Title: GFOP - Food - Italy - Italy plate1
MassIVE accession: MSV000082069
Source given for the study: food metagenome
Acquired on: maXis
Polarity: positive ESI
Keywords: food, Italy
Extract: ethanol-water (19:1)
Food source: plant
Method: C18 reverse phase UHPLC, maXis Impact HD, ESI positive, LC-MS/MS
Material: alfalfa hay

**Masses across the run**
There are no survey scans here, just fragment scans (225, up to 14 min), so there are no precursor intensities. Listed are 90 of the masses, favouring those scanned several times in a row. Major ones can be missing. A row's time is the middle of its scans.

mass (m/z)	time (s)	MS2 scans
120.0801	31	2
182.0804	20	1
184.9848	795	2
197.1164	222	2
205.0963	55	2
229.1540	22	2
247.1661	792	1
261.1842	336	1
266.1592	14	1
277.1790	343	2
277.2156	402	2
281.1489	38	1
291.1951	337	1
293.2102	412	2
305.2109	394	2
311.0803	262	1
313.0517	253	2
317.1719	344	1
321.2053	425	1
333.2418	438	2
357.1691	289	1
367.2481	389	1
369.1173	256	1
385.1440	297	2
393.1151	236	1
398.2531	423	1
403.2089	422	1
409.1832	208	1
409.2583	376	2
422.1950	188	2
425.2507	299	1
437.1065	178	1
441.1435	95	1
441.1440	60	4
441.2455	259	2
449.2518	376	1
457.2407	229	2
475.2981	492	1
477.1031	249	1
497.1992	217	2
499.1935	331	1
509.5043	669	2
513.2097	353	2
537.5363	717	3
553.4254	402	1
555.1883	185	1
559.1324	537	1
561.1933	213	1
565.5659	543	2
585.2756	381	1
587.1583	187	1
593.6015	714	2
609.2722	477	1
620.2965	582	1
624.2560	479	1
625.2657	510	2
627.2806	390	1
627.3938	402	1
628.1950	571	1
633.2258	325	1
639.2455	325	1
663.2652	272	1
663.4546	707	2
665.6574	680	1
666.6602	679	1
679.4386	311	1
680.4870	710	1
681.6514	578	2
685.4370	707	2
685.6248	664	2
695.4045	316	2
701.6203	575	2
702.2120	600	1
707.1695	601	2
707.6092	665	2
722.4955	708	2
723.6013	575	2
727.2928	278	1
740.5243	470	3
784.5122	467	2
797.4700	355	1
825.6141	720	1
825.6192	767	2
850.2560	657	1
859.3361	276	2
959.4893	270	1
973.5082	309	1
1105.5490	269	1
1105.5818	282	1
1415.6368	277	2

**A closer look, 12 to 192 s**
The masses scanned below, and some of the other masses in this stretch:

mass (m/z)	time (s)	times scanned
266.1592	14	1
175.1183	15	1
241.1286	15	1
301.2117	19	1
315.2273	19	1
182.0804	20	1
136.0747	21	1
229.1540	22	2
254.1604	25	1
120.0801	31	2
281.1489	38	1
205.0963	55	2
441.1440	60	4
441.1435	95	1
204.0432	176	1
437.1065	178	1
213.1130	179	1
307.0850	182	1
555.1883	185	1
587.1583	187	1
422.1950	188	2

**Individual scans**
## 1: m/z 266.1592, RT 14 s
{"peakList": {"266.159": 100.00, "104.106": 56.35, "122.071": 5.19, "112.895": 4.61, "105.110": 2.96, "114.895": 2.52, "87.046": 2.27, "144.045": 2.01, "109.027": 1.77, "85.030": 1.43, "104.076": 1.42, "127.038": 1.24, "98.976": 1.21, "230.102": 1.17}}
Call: Ion formula probably C11H24NO6+. This spectrum alone may not be enough to confirm it.

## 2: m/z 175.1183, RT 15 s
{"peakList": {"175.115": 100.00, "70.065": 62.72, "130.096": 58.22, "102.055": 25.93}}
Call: [M+H]+ of C6H14N4O2; best candidate, uncertain: Arginine, NC(N)=NCCCC(N)C(=O)O. Class: Carboxylic acids and derivatives.
Assigned peaks:
  130.096 C5H12N3O+ (loss of CH3NO)
  102.055 C4H8NO2+ (loss of C2H7N3)
  70.065 C4H8N+
Ranked candidates for C6H14N4O2 [M+H]+:
  Arginine, NC(N)=NCCCC(N)C(=O)O (58%)
  2-amino-4-[(2-amino-2-iminoethyl)amino]butanoic acid, N=C(N)CNCCC(N)C(=O)O (19%)
  other (23%)

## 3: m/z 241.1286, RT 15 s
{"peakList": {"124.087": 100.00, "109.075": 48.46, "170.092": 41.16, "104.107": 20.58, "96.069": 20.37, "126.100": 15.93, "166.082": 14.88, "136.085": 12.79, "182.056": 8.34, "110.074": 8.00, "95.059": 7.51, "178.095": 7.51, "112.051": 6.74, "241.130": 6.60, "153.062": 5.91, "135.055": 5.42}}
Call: Ion C10H17N4O3+, likely [M+H]+ of C10H16N4O3; structure open. Class: Peptidomimetics.
Assigned peaks:
  241.130 precursor
  170.092 C7H12N3O2+ (loss of C3H5NO)
  136.085 C7H10N3+
  135.055 C7H7N2O+
  124.087 C6H10N3+
  109.075 C6H9N2+
  104.107 C5H14NO+
  95.059 C5H7N2+
Ranked candidates for C10H16N4O3 [M+H]+:
  Balenine, Cn1cnc(CC(NC(=O)CCN)C(=O)O)c1 (10%)
  Anserine, Cn1cncc1CC(NC(=O)CCN)C(=O)O (10%)
  2-(3-aminopropanoylamino)-3-(4H-imidazol-4-yl)butanoic acid, CC(C1C=NC=N1)C(NC(=O)CCN)C(=O)O (5%)
  other (75%)

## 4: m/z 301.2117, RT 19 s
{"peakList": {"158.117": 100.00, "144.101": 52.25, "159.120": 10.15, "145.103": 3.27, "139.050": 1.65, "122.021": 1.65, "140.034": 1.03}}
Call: Ion formula probably C15H29N2O4+.
Assigned peaks:
  158.117 C8H16NO2+
  144.101 C7H14NO2+

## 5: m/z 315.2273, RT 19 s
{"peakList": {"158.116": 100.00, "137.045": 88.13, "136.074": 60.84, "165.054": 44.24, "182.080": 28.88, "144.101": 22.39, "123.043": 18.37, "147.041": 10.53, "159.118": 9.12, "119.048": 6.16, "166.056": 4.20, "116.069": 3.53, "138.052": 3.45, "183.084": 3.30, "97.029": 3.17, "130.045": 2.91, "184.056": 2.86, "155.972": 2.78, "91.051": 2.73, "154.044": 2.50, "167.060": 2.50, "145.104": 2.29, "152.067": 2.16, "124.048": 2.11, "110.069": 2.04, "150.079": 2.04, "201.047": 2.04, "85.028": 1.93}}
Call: Ion formula probably C16H31N2O4+.
Assigned peaks:
  165.054 C9H9O3+
  158.116 C8H16NO2+
  144.101 C7H14NO2+
  136.074 C8H10NO+
  123.043 C7H7O2+
  119.048 C8H7O+

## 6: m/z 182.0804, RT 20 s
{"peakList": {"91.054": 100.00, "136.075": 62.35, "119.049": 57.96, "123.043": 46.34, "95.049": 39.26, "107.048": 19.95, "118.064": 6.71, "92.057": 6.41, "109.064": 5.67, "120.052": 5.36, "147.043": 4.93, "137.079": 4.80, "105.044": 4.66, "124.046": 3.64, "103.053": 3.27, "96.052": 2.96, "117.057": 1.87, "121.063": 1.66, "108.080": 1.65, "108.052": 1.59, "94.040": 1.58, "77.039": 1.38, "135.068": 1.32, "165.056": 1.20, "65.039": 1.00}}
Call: Tyrosine, C9H11NO3, [M+H]+, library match (level 2). SMILES NC(Cc1ccc(O)cc1)C(=O)O Regioisomers cannot be ruled out by MS2. (Organic acids and derivatives / Carboxylic acids and derivatives).
Assigned peaks:
  147.043 C9H7O2+ (loss of H2O + NH3)
  136.075 C8H10NO+ tyrosine immonium
  123.043 C7H7O2+ (loss of C2H5NO)
  121.063 C8H9O+ (loss of CH3NO2)
  119.049 C8H7O+ (loss of CH5NO2)
  118.064 C8H8N+ (loss of CH2O2 + H2O)
  109.064 C7H9O+ (piece *Cc1ccc(O)cc1)
  107.048 C7H7O+ hydroxybenzyl
  103.053 C8H7+ (loss of CH5NO3)
  95.049 C6H7O+ (piece *c1ccc(O)cc1)
  91.054 C7H7+ benzyl/tropylium
  77.039 C6H5+ phenyl

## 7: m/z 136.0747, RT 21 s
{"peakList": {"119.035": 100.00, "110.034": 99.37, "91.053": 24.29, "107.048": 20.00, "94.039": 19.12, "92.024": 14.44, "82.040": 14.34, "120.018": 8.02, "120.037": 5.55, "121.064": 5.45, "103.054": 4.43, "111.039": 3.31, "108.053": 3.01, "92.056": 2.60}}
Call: The ion is C8H10NO+. A better scan would help confirm this. Much of the strong signal is not assigned to this ion.

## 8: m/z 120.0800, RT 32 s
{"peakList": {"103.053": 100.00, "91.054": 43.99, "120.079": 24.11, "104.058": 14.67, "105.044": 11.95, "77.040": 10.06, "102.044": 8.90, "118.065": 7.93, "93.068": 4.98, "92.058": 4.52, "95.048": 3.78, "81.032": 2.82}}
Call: The ion is C8H10N+.
Assigned peaks:
  120.079 precursor
  103.053 C8H7+ (loss of NH3)
  91.054 C7H7+ (loss of CH3N)

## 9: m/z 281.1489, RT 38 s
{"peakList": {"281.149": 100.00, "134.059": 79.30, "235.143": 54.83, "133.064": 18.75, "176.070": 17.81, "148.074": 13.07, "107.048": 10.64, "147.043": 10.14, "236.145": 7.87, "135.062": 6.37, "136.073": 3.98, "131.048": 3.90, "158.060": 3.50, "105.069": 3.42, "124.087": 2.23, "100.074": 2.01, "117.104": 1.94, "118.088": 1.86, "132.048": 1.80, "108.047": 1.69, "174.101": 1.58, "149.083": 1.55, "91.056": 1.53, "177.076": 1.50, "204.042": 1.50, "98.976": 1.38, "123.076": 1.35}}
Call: Ion formula probably C14H21N2O4+. Class: Carboxylic acids and derivatives.
Assigned peaks:
  281.149 precursor
  235.143 C13H19N2O2+ (loss of CH2O2)
  176.070 C10H10NO2+
  147.043 C9H7O2+
  134.059 C8H8NO+
  133.064 C9H9O+
  131.048 C9H7O+
  107.048 C7H7O+
  105.069 C8H9+
Ranked candidates for C14H20N2O4 [M+H]+:
  CCC(C)C(N=Cc1c(CO)cnc(C)c1O)C(=O)O (17%)
  Val-Tyr, CC(C)C(N)C(=O)NC(Cc1ccc(O)cc1)C(=O)O (3%)
  other (80%)

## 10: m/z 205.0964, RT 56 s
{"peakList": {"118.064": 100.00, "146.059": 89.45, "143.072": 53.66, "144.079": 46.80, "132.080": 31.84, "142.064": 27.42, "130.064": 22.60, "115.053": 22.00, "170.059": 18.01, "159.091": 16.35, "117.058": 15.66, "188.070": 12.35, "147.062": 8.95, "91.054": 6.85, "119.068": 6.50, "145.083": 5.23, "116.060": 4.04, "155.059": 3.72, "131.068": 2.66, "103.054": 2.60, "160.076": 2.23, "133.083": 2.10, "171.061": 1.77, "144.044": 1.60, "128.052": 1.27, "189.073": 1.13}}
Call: Putatively Tryptophan (C11H12N2O2, [M+H]+): NC(Cc1c[nH]c2ccccc12)C(=O)O. Class: Organoheterocyclic compounds / Indoles and derivatives.
Assigned peaks:
  188.070 C11H10NO2+ (loss of NH3)
  170.059 C11H8NO+ (loss of H2O + NH3)
  159.091 C10H11N2+ tryptophan immonium
  146.059 C9H8NO+ (loss of C2H5NO)
  144.079 C10H10N+ (loss of CH3NO2)
  143.072 C10H9N+•
  142.064 C10H8N+ (loss of CH5NO2)
  132.080 C9H10N+ (piece *Cc1c[nH]c2ccccc12)
  130.064 C9H8N+ indolylmethyl (quinolinium)
  118.064 C8H8N+ (piece *c1c[nH]c2ccccc12)
  115.053 C9H7+ (loss of C2H6N2O2)
  91.054 C7H7+

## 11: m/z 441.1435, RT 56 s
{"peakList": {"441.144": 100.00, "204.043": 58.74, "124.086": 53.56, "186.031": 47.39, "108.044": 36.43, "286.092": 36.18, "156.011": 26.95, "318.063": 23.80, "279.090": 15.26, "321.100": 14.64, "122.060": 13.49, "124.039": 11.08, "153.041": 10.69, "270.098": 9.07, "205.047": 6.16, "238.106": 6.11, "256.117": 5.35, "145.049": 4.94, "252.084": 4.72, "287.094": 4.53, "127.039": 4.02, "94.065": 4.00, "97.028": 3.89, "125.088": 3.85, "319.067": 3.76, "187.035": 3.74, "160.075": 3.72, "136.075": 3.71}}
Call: Likely Cc1cc(C)nc(NS(=O)(=O)c2ccc(NC3OC(CO)C(O)C(O)C3O)cc2)n1 (C18H24N4O7S, [M+H]+). Class: Benzene and substituted derivatives.
Assigned peaks:
  441.144 precursor
  321.100 C14H17N4O3S+
  318.063 C12H16NO7S+ (piece *S(=O)(=O)c1ccc(NC2OC(CO)C(O)C(O)C2O)cc1)
  279.090 C12H15N4O2S+ (piece *Nc1ccc(S(=O)(=O)Nc2nc(C)cc(C)n2)cc1)
  256.117 C12H18NO5+ (piece *c1ccc(NC2OC(CO)C(O)C(O)C2O)cc1)
  238.106 C12H16NO4+
  186.031 C6H8N3O2S+ (piece *S(=O)(=O)Nc1nc(C)cc(C)n1)
  160.075 C10H10NO+
  156.011 C6H6NO2S+
  153.041 C7H7NO3+•
  136.075 C8H10NO+
  127.039 C6H7O3+
  124.086 C6H10N3+ (piece *Nc1nc(C)cc(C)n1)
  124.039 C6H6NO2+
  122.060 C7H8NO+
  108.044 C6H6NO+
  97.028 C5H5O2+
  94.065 C6H8N+
Ranked candidates for C18H24N4O7S [M+H]+:
  Cc1cc(C)nc(NS(=O)(=O)c2ccc(NC3OC(CO)C(O)C(O)C3O)cc2)n1 (75%)
  other (25%)

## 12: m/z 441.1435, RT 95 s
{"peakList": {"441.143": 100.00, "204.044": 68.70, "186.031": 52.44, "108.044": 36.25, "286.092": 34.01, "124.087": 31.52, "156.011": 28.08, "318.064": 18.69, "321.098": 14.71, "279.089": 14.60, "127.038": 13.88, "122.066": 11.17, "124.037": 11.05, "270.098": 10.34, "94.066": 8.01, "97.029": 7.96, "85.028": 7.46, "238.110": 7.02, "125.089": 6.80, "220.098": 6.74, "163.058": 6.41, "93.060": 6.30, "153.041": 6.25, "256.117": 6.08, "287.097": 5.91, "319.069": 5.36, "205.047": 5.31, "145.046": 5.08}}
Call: Likely Cc1cc(C)nc(NS(=O)(=O)c2ccc(NC3OC(CO)C(O)C(O)C3O)cc2)n1 (C18H24N4O7S, [M+H]+). Class: Benzene and substituted derivatives.
Assigned peaks:
  441.143 precursor
  318.064 C12H16NO7S+ (piece *S(=O)(=O)c1ccc(NC2OC(CO)C(O)C(O)C2O)cc1)
  286.092 C12H16NO7+
  279.089 C12H15N4O2S+ (piece *Nc1ccc(S(=O)(=O)Nc2nc(C)cc(C)n2)cc1)
  256.117 C12H18NO5+ (piece *c1ccc(NC2OC(CO)C(O)C(O)C2O)cc1)
  238.110 C9H20NO4S+
  186.031 C6H8N3O2S+ (piece *S(=O)(=O)Nc1nc(C)cc(C)n1)
  156.011 C6H6NO2S+
  127.038 C6H7O3+
  124.087 C6H10N3+ (piece *Nc1nc(C)cc(C)n1)
  124.037 C4H4N4O+•
  108.044 C6H6NO+
  97.029 C5H5O2+
  85.028 C4H5O2+
Ranked candidates for C18H24N4O7S [M+H]+:
  Cc1cc(C)nc(NS(=O)(=O)c2ccc(NC3OC(CO)C(O)C(O)C3O)cc2)n1 (74%)
  other (26%)

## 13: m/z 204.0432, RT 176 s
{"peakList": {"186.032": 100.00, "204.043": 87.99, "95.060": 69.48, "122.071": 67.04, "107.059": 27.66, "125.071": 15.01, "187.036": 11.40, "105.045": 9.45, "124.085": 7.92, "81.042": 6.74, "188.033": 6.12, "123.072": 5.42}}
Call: The ion is C6H10N3O3S+.
Assigned peaks:
  204.043 precursor
  186.032 C6H8N3O2S+ (loss of H2O)
  125.071 C6H9N2O+ (loss of HNO2S)
  122.071 C6H8N3+ (loss of H2O3S)
  107.059 C6H7N2+ (loss of H3NO3S)
  105.045 C6H5N2+
  95.060 C5H7N2+

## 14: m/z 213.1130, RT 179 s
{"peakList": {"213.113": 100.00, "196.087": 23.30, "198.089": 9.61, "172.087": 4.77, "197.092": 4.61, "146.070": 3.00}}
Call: Ion formula probably C12H13N4+.
Assigned peaks:
  213.113 precursor
  198.089 C11H10N4+•
  196.087 C12H10N3+ (loss of NH3)
  146.070 C8H8N3+ (loss of C4H5N)

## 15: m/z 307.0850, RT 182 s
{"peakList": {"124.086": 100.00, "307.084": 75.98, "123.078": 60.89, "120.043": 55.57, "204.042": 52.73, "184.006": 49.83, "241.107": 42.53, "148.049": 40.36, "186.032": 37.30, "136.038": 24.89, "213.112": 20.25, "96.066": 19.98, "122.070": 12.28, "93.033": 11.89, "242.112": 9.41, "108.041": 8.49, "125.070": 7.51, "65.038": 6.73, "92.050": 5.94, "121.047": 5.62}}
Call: Likely Cc1cc(C)nc(NS(=O)(=O)c2ccc(NC=O)cc2)n1 (C13H14N4O3S, [M+H]+). Class: Benzene and substituted derivatives.
Assigned peaks:
  307.084 precursor
  241.107 C13H13N4O+ (loss of H2O2S)
  213.112 C12H13N4+ (loss of CH2O3S)
  204.042 C6H10N3O3S+
  186.032 C6H8N3O2S+ (piece *S(=O)(=O)Nc1nc(C)cc(C)n1)
  184.006 C7H6NO3S+ (piece *S(=O)(=O)c1ccc(NC=O)cc1)
  136.038 C7H6NO2+
  125.070 C6H9N2O+
  124.086 C6H10N3+ (piece *Nc1nc(C)cc(C)n1)
  123.078 C6H9N3+•
  122.070 C6H8N3+ (piece *Nc1nc(C)cc(C)n1)
  120.043 C7H6NO+ (piece *c1ccc(NC=O)cc1)
  93.033 C6H5O+
  92.050 C6H6N+
  65.038 C5H5+
Ranked candidates for C13H14N4O3S [M+H]+:
  Cc1cc(C)nc(NS(=O)(=O)c2ccc(NC=O)cc2)n1 (72%)
  other (28%)

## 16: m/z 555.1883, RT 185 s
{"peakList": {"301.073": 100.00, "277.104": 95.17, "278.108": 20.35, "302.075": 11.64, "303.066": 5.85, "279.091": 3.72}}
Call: Formula candidates: C26H35O11S+, score 0.25. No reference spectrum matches.

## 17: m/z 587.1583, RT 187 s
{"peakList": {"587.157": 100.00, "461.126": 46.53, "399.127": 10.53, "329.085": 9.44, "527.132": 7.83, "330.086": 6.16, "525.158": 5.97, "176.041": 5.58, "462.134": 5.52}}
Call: [M+Na]+ of C23H32O16; a weak lead is Cc1occc(=O)c1OC1OC(COC(=O)CC(C)(O)CC(=O)O)C(O)C(O)C1OC1OCC(O)(CO)C1O or something close to it. Class: Saccharolipids.
Assigned peaks:
  587.157 precursor
  527.132 C21H28NaO14+ (loss of C2H4O2)
  462.134 C19H26O13+•
  461.126 C19H25O13+
  399.127 C18H23O10+
  329.085 C14H17O9+

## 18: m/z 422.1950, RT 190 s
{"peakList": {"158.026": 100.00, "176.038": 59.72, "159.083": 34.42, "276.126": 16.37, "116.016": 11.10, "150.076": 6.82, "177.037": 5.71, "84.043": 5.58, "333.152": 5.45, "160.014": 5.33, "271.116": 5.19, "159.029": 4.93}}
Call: Ion C17H32N3O7S+, likely [M+H]+ of C17H31N3O7S; structure open.
Assigned peaks:
  271.116 C13H19O6+
  176.038 C6H10NO3S+
  159.083 C8H15OS+
  158.026 C6H8NO2S+
  150.076 C5H12NO4+
  116.016 C4H6NOS+

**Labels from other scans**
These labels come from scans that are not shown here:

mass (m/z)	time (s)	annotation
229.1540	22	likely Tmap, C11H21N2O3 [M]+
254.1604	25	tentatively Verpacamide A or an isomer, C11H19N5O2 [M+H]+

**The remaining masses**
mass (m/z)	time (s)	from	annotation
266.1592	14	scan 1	tentatively C11H24NO6+
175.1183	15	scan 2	tentatively Arginine, C6H14N4O2 [M+H]+
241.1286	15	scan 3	probably C10H16N4O3 [M+H]+
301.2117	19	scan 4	tentatively C15H29N2O4+
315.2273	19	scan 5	tentatively C16H31N2O4+
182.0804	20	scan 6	putatively Tyrosine, C9H11NO3 [M+H]+
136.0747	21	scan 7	probably C8H10NO+ (the spectrum may be mixed)
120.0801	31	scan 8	C8H10N+
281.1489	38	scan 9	tentatively C14H21N2O4+
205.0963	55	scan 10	putatively Tryptophan, C11H12N2O2 [M+H]+
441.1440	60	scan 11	likely Cc1cc(C)nc(NS(=O)(=O)c2ccc(NC3OC(CO)C(O)C(O)C3O)cc2)n1, C18H24N4O7S [M+H]+
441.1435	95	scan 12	likely Cc1cc(C)nc(NS(=O)(=O)c2ccc(NC3OC(CO)C(O)C(O)C3O)cc2)n1, C18H24N4O7S [M+H]+
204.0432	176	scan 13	C6H10N3O3S+
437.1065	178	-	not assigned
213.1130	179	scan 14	tentatively C12H13N4+
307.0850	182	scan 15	likely Cc1cc(C)nc(NS(=O)(=O)c2ccc(NC=O)cc2)n1, C13H14N4O3S [M+H]+
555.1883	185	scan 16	not assigned
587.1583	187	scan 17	tentatively Cc1occc(=O)c1OC1OC(COC(=O)CC(C)(O)CC(=O)O)C(O)C(O)C1OC1OCC(O)(CO)C1O or an isomer, C23H32O16 [M+Na]+
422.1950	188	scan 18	probably C17H31N3O7S [M+H]+